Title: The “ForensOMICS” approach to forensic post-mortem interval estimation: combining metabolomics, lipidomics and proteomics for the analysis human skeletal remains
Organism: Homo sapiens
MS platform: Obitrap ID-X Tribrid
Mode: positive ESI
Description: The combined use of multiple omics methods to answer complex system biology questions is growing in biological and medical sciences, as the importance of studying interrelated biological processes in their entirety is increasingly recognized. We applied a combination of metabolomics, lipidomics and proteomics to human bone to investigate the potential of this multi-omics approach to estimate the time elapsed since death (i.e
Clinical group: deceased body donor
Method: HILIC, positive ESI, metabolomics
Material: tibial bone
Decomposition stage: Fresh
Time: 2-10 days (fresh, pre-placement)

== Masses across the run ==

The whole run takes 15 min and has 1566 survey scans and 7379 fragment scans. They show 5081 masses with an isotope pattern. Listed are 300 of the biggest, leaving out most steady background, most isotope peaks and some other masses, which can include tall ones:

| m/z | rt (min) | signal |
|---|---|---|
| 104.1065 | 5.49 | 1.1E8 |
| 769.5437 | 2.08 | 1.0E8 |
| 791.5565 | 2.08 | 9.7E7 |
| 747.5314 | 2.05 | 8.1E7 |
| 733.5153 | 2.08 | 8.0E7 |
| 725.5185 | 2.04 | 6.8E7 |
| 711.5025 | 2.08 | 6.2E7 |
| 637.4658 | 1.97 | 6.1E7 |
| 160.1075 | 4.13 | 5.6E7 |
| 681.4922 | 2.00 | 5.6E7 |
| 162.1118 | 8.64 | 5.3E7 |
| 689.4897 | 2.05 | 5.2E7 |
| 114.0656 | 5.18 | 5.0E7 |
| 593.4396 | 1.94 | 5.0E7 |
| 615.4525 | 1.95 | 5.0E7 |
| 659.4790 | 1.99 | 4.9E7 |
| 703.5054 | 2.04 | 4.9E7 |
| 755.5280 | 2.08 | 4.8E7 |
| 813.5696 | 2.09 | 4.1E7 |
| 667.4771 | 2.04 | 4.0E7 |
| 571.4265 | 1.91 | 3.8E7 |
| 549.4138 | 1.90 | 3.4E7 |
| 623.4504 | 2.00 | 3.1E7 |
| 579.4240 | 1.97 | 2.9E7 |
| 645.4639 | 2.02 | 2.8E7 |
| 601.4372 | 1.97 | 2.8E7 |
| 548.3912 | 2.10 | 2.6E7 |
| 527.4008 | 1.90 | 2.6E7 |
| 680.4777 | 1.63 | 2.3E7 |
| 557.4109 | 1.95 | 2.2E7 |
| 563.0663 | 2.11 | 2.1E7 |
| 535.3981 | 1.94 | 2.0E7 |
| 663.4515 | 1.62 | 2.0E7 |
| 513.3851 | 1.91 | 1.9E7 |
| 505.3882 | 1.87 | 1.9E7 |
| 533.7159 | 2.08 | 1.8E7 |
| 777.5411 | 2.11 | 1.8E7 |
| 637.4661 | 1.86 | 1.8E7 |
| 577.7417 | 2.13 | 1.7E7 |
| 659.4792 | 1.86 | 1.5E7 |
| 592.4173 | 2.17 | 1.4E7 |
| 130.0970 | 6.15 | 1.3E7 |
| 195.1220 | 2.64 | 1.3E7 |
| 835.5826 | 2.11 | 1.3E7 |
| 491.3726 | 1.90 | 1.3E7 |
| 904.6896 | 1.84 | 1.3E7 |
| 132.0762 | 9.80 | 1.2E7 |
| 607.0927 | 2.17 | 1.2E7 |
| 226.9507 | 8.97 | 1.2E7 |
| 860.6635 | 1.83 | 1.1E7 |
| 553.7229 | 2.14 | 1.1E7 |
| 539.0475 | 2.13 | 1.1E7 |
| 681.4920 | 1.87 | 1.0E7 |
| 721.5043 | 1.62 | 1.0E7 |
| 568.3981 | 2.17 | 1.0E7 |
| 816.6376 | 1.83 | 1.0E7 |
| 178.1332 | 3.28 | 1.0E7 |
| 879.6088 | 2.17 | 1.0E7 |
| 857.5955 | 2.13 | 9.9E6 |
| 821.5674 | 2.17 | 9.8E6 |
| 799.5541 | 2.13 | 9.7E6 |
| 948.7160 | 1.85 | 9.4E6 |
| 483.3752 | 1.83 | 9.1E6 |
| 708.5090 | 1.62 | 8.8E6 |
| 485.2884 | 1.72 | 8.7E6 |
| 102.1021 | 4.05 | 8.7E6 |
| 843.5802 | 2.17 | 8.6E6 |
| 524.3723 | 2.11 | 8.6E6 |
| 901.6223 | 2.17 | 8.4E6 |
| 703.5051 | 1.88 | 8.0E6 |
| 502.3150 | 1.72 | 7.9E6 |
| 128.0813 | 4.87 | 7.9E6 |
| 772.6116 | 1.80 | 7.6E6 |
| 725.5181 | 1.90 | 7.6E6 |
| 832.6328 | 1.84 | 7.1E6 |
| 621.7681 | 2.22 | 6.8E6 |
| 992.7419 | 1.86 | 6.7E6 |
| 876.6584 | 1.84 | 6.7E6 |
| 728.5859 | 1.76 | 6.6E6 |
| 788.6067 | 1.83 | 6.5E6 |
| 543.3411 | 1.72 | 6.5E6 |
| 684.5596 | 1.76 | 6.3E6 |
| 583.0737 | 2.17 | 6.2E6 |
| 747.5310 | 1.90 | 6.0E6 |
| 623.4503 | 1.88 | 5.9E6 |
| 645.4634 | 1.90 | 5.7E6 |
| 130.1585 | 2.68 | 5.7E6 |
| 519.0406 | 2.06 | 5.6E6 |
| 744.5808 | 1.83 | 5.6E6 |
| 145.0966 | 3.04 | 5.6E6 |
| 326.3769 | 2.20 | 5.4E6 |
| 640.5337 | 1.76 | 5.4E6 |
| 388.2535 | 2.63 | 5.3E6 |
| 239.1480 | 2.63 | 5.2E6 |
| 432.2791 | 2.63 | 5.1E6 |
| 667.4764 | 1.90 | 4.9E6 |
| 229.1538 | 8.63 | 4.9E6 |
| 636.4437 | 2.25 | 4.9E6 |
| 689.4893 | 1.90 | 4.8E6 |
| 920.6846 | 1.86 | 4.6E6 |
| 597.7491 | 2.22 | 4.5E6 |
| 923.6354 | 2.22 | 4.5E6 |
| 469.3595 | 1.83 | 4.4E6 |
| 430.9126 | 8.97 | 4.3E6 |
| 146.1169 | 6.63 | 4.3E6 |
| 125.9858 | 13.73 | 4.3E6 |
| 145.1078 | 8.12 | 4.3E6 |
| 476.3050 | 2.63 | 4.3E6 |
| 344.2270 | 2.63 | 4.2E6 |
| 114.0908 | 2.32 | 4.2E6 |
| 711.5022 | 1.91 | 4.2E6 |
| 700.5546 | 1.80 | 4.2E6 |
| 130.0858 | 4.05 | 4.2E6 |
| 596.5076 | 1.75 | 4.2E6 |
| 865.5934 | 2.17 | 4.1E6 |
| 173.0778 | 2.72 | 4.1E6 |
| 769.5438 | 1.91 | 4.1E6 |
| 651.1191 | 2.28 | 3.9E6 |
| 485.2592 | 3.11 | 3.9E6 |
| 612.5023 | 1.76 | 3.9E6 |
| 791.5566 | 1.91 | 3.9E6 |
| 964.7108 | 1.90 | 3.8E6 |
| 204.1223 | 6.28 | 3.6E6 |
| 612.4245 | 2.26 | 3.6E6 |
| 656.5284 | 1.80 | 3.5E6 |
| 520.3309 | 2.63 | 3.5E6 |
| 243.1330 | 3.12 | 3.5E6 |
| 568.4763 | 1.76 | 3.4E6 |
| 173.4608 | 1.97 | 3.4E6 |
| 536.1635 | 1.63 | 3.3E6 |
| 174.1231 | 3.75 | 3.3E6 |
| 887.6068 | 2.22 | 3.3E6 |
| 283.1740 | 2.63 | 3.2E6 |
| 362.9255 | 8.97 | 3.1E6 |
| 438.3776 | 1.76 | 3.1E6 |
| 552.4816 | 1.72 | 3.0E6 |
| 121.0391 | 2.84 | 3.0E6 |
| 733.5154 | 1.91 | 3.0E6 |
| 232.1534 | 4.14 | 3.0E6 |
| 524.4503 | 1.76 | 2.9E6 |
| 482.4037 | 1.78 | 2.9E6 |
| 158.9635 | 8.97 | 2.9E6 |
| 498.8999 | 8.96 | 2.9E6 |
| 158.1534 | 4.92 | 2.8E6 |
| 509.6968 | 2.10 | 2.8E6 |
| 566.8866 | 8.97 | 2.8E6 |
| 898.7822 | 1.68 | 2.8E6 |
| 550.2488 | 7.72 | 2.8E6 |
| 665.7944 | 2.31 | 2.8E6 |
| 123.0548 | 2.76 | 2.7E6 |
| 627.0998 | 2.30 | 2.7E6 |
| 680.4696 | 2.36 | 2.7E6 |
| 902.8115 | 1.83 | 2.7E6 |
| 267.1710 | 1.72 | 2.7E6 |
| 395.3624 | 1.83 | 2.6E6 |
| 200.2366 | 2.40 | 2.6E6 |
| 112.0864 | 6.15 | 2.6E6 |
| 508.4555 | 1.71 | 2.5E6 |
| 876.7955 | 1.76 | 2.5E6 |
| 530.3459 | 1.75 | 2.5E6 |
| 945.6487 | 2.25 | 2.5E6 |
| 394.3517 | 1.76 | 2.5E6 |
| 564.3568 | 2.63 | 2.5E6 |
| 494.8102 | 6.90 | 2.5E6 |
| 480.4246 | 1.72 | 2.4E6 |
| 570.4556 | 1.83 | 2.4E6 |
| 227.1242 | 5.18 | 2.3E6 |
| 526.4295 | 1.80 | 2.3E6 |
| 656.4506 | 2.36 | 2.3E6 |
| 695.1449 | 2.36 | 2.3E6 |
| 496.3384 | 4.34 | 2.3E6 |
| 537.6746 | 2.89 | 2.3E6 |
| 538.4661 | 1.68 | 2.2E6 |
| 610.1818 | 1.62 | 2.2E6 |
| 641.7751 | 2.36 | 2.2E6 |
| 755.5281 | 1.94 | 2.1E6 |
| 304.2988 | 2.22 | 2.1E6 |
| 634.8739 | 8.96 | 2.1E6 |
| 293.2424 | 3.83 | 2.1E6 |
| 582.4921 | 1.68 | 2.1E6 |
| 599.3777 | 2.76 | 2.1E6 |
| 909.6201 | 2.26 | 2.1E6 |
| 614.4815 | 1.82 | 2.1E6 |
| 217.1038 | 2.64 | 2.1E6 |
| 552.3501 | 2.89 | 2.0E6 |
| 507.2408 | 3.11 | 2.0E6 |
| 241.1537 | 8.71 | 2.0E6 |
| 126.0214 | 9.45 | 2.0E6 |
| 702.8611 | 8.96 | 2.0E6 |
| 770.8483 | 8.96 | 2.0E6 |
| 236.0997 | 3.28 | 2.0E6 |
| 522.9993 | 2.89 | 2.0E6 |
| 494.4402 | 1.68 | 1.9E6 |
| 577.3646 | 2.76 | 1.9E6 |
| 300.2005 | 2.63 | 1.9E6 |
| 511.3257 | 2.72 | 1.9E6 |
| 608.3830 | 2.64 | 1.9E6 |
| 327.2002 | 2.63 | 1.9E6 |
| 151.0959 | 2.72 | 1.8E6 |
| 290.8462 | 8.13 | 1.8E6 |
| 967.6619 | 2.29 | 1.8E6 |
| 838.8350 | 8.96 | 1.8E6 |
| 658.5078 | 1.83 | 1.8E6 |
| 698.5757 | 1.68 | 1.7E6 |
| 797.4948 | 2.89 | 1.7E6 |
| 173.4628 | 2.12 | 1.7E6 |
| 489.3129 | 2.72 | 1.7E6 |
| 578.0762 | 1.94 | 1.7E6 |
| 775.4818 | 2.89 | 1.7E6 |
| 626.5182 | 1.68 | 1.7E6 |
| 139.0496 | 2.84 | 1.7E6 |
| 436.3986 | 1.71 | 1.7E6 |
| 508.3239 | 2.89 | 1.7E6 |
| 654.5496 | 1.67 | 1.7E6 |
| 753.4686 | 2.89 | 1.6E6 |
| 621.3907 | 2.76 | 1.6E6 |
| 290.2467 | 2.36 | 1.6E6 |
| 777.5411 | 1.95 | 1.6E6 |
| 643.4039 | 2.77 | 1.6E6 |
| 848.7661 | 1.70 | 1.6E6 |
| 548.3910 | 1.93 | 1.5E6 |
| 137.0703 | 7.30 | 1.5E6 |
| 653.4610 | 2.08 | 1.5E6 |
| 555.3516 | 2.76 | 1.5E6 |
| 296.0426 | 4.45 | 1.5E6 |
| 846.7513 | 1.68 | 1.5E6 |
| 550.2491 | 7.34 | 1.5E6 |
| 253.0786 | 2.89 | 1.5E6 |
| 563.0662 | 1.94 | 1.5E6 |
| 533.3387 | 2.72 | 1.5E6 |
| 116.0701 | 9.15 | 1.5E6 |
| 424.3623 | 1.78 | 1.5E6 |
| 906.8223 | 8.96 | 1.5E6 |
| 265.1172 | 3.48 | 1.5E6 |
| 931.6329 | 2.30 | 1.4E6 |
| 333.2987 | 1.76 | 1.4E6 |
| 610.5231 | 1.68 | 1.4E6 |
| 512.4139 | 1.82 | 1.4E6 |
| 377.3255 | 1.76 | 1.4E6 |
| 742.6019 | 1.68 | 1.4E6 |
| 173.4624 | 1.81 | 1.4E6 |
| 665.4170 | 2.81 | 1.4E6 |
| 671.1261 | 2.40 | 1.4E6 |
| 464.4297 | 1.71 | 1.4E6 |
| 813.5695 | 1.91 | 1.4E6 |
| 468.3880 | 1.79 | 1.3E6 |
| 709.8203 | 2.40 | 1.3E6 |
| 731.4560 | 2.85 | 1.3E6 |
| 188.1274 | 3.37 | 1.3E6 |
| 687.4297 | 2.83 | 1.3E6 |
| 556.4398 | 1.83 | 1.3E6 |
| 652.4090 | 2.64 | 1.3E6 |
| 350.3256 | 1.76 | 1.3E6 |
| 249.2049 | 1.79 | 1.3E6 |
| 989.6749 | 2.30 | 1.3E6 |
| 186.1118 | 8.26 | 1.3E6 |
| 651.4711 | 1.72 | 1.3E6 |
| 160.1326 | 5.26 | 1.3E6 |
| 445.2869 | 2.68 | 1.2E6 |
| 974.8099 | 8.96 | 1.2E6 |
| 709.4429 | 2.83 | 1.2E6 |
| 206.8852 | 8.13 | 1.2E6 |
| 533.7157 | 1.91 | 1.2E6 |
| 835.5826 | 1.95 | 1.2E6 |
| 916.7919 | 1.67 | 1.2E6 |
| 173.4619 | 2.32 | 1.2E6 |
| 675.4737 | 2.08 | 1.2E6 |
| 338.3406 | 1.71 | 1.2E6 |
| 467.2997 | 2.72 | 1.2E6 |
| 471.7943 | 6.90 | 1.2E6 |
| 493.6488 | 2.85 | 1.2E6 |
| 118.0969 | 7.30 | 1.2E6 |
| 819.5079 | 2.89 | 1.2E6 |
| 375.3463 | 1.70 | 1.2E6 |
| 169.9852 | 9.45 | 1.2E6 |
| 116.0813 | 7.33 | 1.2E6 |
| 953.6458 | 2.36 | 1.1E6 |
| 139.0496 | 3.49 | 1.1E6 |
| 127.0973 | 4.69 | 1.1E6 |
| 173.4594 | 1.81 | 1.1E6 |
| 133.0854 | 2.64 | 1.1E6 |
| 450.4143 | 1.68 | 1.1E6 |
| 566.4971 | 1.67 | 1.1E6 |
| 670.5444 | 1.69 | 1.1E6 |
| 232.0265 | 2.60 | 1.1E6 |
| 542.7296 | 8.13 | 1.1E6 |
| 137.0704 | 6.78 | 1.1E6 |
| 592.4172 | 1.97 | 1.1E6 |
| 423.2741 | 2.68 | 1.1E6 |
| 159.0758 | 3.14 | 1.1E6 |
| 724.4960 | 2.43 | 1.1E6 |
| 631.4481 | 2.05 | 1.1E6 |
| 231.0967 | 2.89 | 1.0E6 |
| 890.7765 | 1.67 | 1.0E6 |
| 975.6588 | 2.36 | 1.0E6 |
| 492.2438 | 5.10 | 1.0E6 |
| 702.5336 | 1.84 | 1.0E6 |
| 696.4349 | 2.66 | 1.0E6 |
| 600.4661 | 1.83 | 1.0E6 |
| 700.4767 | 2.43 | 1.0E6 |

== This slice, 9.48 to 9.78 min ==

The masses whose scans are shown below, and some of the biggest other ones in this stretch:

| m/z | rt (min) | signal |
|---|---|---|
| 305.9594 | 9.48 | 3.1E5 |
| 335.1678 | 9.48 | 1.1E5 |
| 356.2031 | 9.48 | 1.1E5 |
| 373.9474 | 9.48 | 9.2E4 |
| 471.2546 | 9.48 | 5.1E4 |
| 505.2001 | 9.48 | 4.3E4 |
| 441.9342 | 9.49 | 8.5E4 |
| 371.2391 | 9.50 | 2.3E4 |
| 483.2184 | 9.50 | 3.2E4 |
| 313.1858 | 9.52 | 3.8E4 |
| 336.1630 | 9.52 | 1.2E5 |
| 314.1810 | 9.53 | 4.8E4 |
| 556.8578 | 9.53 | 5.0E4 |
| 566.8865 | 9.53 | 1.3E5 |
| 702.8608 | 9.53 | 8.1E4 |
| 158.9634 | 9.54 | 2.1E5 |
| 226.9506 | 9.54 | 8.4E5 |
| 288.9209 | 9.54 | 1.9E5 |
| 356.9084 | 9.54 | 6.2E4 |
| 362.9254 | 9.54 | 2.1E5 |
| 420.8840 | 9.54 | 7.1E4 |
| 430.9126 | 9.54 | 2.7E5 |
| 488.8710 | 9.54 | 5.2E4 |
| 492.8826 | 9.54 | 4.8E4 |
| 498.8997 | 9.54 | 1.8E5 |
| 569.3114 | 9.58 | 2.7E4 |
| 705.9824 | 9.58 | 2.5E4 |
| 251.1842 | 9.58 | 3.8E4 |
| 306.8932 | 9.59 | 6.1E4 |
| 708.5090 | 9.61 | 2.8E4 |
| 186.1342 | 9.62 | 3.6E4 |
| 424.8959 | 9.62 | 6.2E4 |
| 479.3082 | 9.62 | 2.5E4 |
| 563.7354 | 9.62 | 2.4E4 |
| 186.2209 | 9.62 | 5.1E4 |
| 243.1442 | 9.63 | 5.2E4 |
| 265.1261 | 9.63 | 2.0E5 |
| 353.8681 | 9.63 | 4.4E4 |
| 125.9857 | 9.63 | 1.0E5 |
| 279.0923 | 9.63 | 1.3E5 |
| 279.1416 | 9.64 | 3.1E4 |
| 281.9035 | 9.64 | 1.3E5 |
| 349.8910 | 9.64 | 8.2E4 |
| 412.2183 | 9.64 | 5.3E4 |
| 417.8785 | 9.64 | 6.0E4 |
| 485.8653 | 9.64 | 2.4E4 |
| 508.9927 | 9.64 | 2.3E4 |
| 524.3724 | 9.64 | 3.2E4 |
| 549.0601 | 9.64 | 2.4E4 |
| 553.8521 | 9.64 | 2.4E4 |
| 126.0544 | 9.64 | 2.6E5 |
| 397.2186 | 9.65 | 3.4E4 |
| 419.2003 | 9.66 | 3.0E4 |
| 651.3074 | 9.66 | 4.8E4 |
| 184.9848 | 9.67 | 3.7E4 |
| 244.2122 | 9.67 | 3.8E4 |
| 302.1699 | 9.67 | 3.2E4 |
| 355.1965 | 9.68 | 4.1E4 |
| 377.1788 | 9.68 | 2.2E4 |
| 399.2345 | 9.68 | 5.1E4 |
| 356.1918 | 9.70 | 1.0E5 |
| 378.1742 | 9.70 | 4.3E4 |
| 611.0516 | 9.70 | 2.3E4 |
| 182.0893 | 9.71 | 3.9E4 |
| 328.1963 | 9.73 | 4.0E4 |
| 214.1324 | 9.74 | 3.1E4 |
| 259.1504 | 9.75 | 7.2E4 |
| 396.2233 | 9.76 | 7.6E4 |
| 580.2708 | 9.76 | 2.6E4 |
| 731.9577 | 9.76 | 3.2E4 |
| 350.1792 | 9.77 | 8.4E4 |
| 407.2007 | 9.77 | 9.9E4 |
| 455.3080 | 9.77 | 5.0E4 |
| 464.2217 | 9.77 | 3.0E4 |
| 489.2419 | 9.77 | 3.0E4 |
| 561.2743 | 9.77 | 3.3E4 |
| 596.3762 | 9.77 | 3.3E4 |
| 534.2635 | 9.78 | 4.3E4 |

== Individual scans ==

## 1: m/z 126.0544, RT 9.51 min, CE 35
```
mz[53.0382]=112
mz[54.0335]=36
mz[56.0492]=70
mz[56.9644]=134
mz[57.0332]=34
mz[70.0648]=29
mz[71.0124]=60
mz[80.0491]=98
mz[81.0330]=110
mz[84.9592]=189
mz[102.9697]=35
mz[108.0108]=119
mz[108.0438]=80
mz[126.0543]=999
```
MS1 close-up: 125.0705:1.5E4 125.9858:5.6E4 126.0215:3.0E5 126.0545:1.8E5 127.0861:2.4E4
Ion C6H8NO2+, likely [M+H]+ of C6H7NO2; structure open. The spectrum may be mixed.
Possible structures for C6H7NO2 [M+H]+ (probability): 2-methyl-4H-1,4-oxazepin-5-one, CC1=CNC(=O)C=CO1: 5% | 5-hydroxy-2-methyl-3H-pyridin-4-one, CC1=NC=C(O)C(=O)C1: 4% | 4-hydroxy-2-methyl-3H-pyridin-6-one, CC1=NC(=O)C=C(O)C1: 3% | other: 88%
Peak formulas, by exact mass: 53.0382 C4H5+ | 54.0335 C3H4N+ | 56.0492 C3H6N+ | 57.0332 C3H5O+ | 70.0648 C4H8N+ | 71.0124 C3H3O2+ | 80.0491 C5H6N+ | 81.0330 C5H5O+ | 108.0438 C6H6NO+ | 126.0543 C6H8NO2+ precursor

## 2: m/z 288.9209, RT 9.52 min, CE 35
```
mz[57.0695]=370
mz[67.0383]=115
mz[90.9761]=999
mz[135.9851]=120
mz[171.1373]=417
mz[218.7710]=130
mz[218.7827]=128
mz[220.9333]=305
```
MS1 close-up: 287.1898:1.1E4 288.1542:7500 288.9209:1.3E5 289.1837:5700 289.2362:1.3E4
No annotation.

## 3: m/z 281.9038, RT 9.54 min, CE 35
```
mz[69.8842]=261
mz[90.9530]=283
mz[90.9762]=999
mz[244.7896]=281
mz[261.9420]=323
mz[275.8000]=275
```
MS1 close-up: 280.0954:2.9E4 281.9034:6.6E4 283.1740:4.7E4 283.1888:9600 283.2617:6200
Likely inorganic or metal-containing ion.

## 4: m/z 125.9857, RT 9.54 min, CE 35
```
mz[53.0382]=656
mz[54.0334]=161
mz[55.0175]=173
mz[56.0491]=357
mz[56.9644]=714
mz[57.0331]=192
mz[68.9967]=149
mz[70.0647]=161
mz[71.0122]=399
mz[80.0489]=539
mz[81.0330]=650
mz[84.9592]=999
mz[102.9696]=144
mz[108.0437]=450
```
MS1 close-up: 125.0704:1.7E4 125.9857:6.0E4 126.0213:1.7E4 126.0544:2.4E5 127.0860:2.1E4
Unknown. The spectrum may be mixed.

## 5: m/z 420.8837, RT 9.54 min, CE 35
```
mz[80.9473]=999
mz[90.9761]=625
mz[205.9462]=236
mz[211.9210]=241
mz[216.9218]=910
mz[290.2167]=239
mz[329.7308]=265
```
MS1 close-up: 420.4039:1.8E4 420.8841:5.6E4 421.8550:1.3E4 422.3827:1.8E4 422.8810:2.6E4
Likely inorganic or metal-containing ion.

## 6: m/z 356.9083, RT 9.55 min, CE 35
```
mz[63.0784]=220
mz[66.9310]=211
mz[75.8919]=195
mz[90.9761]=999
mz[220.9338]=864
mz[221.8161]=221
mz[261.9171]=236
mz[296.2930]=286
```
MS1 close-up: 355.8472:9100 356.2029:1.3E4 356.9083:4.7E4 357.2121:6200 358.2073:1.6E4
Likely inorganic or metal-containing ion.

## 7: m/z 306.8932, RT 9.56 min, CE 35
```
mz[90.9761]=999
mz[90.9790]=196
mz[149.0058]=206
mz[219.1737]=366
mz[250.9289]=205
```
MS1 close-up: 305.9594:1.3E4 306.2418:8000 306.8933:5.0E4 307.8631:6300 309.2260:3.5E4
Likely inorganic or metal-containing ion.

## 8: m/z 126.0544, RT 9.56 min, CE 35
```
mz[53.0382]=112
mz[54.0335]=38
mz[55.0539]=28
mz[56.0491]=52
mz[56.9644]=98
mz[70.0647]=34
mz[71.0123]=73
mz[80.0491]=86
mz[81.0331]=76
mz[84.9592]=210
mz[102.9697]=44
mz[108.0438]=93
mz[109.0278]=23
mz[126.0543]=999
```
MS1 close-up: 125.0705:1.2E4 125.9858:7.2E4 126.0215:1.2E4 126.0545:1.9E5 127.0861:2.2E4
Ion C6H8NO2+, likely [M+H]+ of C6H7NO2; structure open.
Possible structures for C6H7NO2 [M+H]+ (probability): 7-methyl-4H-1,4-oxazepin-5-one, CC1=CC(=O)NC=CO1: 9% | 2-methyl-4H-1,4-oxazepin-5-one, CC1=CNC(=O)C=CO1: 6% | Cc1occc(=O)c1N (in silico): 4% | 2-methyl-1,4-oxazepin-6-ol, CC1=CN=CC(O)=CO1: 3% | Cc1c(N)occc1=O (in silico): 3% | other: 75%
Peak formulas, by exact mass: 53.0382 C4H5+ | 54.0335 C3H4N+ | 55.0539 C4H7+ | 56.0491 C3H6N+ | 70.0647 C4H8N+ | 71.0123 C3H3O2+ | 80.0491 C5H6N+ | 81.0331 C5H5O+ | 108.0438 C6H6NO+ | 109.0278 C6H5O2+ | 126.0543 C6H8NO2+ precursor

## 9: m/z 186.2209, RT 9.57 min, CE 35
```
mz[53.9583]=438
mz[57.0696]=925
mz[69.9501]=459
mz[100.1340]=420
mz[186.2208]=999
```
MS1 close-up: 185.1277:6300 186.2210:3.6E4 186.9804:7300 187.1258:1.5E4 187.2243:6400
Ion formula C12H28N+; adduct and structure open.

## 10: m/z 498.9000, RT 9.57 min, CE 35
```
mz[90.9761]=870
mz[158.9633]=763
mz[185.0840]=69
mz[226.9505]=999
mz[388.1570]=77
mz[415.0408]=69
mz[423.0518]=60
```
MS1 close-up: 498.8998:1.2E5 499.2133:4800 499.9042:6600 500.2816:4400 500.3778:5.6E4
Likely salt cluster ion.

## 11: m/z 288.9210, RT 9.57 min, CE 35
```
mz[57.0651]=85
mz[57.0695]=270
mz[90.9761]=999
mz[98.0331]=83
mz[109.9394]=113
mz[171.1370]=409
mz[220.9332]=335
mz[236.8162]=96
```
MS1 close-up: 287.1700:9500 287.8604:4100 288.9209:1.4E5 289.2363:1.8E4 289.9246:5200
Not annotated.

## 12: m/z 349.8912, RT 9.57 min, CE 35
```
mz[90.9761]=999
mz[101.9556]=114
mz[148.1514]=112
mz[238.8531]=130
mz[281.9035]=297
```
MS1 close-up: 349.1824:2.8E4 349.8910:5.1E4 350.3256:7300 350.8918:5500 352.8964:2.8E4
Likely inorganic or metal-containing ion.

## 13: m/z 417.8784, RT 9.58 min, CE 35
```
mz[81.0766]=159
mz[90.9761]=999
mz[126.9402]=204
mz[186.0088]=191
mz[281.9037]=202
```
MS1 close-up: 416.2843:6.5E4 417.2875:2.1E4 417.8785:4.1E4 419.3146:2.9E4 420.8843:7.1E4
Likely inorganic or metal-containing ion.

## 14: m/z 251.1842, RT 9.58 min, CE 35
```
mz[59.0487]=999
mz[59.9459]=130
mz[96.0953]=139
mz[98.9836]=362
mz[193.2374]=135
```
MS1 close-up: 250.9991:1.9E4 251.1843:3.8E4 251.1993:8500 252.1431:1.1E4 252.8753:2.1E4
Ion formula probably C12H27O5+.
Possible structures for C12H26O5 [M+H]+ (probability): Tetrapropylene glycol, CC(O)COC(C)COC(C)COC(C)CO: 40% | other: 60%
Peak formulas, by exact mass: 59.0487 C3H7O+

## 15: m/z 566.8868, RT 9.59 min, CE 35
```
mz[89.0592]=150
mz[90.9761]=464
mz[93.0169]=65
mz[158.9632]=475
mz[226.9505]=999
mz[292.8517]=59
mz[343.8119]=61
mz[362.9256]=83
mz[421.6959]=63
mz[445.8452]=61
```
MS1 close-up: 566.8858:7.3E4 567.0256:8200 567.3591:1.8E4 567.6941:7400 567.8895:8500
Likely salt cluster ion.

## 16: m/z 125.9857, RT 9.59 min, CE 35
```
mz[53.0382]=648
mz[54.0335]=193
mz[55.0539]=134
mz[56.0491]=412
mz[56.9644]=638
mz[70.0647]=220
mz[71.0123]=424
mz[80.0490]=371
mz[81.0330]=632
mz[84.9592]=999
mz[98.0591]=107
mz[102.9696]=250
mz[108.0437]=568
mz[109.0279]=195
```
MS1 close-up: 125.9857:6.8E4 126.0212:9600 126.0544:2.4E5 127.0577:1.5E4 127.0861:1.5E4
Unknown. The spectrum may be mixed.

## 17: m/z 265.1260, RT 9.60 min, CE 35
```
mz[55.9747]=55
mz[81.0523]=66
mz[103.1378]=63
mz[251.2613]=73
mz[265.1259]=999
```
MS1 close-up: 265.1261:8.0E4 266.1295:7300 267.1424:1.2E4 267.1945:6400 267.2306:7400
Ion formula probably C10H18N4NaO3+. A better scan would help confirm this.

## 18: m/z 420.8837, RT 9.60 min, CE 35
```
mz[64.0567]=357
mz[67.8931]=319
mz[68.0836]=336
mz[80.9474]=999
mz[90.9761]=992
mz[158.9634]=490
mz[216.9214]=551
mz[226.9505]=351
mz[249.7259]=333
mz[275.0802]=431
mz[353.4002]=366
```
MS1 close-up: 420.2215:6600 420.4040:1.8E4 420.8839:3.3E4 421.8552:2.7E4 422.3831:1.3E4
Likely inorganic or metal-containing ion. The spectrum may be mixed.

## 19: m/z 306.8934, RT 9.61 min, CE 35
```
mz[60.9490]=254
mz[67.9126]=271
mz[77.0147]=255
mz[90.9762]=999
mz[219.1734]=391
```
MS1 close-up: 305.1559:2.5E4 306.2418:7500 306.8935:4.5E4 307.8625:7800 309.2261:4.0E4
Likely inorganic or metal-containing ion.

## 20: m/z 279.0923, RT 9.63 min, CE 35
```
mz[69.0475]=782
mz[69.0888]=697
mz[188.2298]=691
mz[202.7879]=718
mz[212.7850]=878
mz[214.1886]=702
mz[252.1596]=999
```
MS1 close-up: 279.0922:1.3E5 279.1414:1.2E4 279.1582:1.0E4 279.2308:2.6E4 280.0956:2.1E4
Ion formula probably C8H15N4O7+. Some main peaks are unassigned, so the spectrum may be mixed.

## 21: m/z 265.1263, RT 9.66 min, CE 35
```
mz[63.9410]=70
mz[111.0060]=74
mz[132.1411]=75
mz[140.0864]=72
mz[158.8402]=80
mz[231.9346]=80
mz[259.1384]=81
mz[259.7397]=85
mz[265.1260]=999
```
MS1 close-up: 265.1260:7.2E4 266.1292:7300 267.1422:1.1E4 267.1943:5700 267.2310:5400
Ion formula probably C10H18N4NaO3+. A better scan would help confirm this.

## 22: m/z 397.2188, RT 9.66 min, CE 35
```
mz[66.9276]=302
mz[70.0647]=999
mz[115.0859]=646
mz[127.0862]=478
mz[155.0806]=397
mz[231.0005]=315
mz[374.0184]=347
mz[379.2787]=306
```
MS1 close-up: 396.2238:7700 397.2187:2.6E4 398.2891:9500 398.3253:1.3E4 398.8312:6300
Ion C17H29N6O5+, likely [M+H]+ of C17H28N6O5; structure open. A better scan would help confirm this.
Possible structures for C17H28N6O5 [M+H]+ (probability): NCC(=O)N1CCCC1C(=O)NC(CCC(N)=O)C(=O)N1CCCC1C(N)=O (in silico): 12% | CC(NC(=O)C1CCCN1C(=O)CN)C(=O)NCC(=O)N1CCCC1C(N)=O: 7% | other: 81%
Peak formulas, by exact mass: 70.0647 C4H8N+ | 115.0859 C5H11N2O+ | 127.0862 C6H11N2O+ | 155.0806 C7H11N2O2+

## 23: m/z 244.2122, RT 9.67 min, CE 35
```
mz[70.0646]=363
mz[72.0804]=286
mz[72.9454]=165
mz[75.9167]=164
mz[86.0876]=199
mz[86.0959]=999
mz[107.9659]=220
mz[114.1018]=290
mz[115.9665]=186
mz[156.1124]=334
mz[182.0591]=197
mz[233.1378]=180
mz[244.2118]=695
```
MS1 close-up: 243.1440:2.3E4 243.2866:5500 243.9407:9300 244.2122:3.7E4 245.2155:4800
Ion C11H26N5O+, likely [M+H]+ of C11H25N5O; structure open. A better scan would help confirm this.
Possible structures for C11H25N5O [M+H]+ (probability): CC(C)CC(N)C(=O)NCCCCNC(=N)N (in silico): 6% | CCC(C)C(N)C(=O)NCCCCNC(=N)N (in silico): 5% | other: 89%
Peak formulas, by exact mass: 70.0646 C4H8N+ | 72.0804 C4H10N+ | 86.0959 C5H12N+ | 114.1018 C5H12N3+ | 156.1124 C7H14N3O+ | 244.2118 C11H26N5O+ precursor

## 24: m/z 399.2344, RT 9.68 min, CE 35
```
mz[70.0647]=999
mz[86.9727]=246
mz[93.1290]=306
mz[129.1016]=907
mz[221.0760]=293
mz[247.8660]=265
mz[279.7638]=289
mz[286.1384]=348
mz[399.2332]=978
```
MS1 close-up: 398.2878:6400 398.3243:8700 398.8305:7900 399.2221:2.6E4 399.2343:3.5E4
Unknown.

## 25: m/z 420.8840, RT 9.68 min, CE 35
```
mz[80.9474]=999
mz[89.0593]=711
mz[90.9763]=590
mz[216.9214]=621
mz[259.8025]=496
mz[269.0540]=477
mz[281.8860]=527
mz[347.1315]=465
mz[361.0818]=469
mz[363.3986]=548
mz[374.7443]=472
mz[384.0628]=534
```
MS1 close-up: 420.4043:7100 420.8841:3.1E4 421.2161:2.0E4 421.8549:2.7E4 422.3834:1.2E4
Likely inorganic or metal-containing ion. A better scan would help confirm this.

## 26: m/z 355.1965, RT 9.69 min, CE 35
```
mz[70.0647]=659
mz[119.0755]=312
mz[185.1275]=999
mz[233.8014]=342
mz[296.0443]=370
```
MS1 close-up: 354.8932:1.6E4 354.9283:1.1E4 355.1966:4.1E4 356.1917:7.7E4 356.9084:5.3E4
Ion C16H27N4O5+, likely [M+H]+ of C16H26N4O5; structure open. Likely class: Carboxylic acids and derivatives. A better scan would help confirm this.
Possible structures for C16H26N4O5 [M+H]+ (probability): O=C(NCC(=O)N1CCCC1C(=O)N1CCOCC1)C1CC(O)CN1 (in silico): 10% | other: 90%
Peak formulas, by exact mass: 70.0647 C4H8N+ | 185.1275 C9H17N2O2+

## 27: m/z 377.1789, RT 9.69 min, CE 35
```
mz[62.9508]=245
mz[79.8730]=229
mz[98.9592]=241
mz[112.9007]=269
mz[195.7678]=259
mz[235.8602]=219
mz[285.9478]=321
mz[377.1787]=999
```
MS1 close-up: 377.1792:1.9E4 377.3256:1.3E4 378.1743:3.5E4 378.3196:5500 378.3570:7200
Comes out with scan 26, and the two masses fit one molecule, C16H26N4O5, as [M+H]+ there and [M+Na]+ here. So this ion is probably C16H26N4NaO5+.

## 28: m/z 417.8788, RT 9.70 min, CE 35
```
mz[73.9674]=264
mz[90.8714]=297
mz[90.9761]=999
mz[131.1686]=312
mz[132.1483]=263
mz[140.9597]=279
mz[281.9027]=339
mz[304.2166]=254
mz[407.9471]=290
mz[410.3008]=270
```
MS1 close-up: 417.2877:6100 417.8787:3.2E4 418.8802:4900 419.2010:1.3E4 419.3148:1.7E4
Likely inorganic or metal-containing ion.

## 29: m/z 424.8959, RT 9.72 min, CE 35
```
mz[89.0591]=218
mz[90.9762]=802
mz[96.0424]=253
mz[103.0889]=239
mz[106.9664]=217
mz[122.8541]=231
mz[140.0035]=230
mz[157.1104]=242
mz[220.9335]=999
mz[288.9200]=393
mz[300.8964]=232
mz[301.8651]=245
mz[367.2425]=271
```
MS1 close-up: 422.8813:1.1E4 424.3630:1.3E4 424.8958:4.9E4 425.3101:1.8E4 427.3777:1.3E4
Likely inorganic or metal-containing ion.

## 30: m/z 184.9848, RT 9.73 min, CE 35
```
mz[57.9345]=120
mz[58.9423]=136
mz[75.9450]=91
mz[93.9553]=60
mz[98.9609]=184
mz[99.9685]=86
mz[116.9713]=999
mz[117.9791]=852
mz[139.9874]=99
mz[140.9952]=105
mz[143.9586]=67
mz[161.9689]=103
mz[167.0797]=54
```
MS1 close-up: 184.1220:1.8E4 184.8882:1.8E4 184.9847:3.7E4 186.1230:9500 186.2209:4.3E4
Likely inorganic or metal-containing ion.

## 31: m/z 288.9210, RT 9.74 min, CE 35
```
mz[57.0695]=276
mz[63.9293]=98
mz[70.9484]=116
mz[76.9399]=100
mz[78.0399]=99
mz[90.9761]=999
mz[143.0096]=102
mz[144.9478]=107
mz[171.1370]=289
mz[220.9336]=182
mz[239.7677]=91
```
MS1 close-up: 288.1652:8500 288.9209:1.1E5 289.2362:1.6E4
No confident match or formula.

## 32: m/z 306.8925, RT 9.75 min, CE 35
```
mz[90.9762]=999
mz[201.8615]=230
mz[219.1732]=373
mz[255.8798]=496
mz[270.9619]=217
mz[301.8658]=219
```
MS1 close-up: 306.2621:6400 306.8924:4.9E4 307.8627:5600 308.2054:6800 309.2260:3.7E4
Likely inorganic or metal-containing ion. A better scan would help confirm this.

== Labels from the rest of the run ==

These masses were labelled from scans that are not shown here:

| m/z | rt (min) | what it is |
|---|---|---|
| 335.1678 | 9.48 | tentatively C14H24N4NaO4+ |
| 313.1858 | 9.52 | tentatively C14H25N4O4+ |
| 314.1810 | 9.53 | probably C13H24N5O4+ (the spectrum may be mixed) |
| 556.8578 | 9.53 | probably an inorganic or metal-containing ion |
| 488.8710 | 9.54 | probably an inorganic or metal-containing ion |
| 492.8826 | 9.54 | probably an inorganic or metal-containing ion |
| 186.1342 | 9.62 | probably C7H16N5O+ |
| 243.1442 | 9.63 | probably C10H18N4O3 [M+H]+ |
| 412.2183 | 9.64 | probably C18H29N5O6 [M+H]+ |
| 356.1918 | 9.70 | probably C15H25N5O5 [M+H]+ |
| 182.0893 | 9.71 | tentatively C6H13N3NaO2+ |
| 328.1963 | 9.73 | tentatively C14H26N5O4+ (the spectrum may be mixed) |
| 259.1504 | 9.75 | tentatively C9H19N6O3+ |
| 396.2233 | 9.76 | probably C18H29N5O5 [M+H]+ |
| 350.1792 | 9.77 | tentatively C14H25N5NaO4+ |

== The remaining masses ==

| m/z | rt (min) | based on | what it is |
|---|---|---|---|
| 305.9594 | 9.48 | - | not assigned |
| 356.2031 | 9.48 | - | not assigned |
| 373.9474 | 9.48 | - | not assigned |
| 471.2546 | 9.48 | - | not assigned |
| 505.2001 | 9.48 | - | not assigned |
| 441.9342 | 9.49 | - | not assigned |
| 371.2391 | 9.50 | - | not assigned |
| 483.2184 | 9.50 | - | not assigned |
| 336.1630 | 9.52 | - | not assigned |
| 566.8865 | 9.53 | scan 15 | probably a salt cluster ion |
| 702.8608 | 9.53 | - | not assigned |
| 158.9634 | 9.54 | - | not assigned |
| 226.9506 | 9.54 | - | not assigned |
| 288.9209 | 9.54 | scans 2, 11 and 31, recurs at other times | not assigned (perhaps background, or a peak's tail) |
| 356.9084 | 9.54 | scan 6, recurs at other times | probably an inorganic or metal-containing ion (perhaps background, or a peak's tail) |
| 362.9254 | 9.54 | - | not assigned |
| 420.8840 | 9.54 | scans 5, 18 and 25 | probably an inorganic or metal-containing ion |
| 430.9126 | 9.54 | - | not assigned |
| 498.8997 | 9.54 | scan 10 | probably a salt cluster ion |
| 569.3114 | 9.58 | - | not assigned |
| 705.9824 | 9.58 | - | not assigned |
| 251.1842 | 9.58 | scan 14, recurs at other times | tentatively C12H27O5+ (perhaps background, or a peak's tail) |
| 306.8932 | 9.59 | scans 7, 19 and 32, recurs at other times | probably an inorganic or metal-containing ion (perhaps background, or a peak's tail) |
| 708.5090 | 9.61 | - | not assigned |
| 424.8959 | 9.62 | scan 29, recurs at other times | probably an inorganic or metal-containing ion (perhaps background, or a peak's tail) |
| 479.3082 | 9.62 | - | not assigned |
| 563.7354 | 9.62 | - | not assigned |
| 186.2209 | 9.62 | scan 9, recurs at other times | probably C12H28N+ (perhaps background, or a peak's tail) |
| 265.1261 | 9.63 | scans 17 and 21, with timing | probably [M+Na]+ of the molecule that gives 243.1442 (C10H18N4O3) |
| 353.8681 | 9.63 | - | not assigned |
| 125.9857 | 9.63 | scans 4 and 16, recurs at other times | not assigned (perhaps background, or a peak's tail) |
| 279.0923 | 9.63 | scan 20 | tentatively C8H15N4O7+ (the spectrum may be mixed) |
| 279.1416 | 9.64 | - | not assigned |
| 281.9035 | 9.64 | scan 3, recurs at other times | probably an inorganic or metal-containing ion (perhaps background, or a peak's tail) |
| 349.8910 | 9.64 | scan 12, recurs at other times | probably an inorganic or metal-containing ion (perhaps background, or a peak's tail) |
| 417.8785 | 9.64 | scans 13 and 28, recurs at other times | probably an inorganic or metal-containing ion (perhaps background, or a peak's tail) |
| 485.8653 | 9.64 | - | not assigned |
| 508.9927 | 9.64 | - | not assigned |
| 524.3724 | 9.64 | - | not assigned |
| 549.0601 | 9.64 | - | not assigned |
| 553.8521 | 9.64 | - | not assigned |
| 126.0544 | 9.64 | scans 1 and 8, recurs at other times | probably C6H7NO2 [M+H]+ (the spectrum may be mixed) (perhaps background, or a peak's tail) |
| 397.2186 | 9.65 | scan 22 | probably C17H28N6O5 [M+H]+ |
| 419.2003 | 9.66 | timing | probably [M+Na]+ of the molecule that gives 397.2186 (C17H28N6O5) |
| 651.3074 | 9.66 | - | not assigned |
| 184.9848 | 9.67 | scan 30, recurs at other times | probably an inorganic or metal-containing ion (perhaps background, or a peak's tail) |
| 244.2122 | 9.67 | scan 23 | probably C11H25N5O [M+H]+ |
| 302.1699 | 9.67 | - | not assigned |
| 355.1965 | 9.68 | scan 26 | probably C16H26N4O5 [M+H]+ |
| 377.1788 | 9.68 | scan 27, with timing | probably [M+Na]+ of the molecule that gives 355.1965 (C16H26N4O5) |
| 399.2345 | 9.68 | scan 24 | not assigned |
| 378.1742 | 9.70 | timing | probably [M+Na]+ of the molecule that gives 356.1918 (C15H25N5O5) |
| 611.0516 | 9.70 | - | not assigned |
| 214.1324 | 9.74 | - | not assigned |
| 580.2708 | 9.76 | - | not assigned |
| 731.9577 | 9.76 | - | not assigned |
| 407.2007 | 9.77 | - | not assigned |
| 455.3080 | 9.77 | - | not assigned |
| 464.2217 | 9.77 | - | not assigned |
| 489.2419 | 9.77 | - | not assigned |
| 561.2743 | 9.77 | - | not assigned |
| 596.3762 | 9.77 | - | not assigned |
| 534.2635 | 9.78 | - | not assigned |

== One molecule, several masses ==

- At 9.63 min, 2 masses probably come from one molecule, C10H18N4O3: 243.1442 [M+H]+ and 265.1261 [M+Na]+.
- At 9.65 min, 2 masses probably come from one molecule, C17H28N6O5: 397.2186 [M+H]+ and 419.2003 [M+Na]+.
- At 9.68 min, 2 masses probably come from one molecule, C16H26N4O5: 355.1965 [M+H]+ and 377.1788 [M+Na]+.
- At 9.70 min, 2 masses probably come from one molecule, C15H25N5O5: 356.1918 [M+H]+ and 378.1742 [M+Na]+.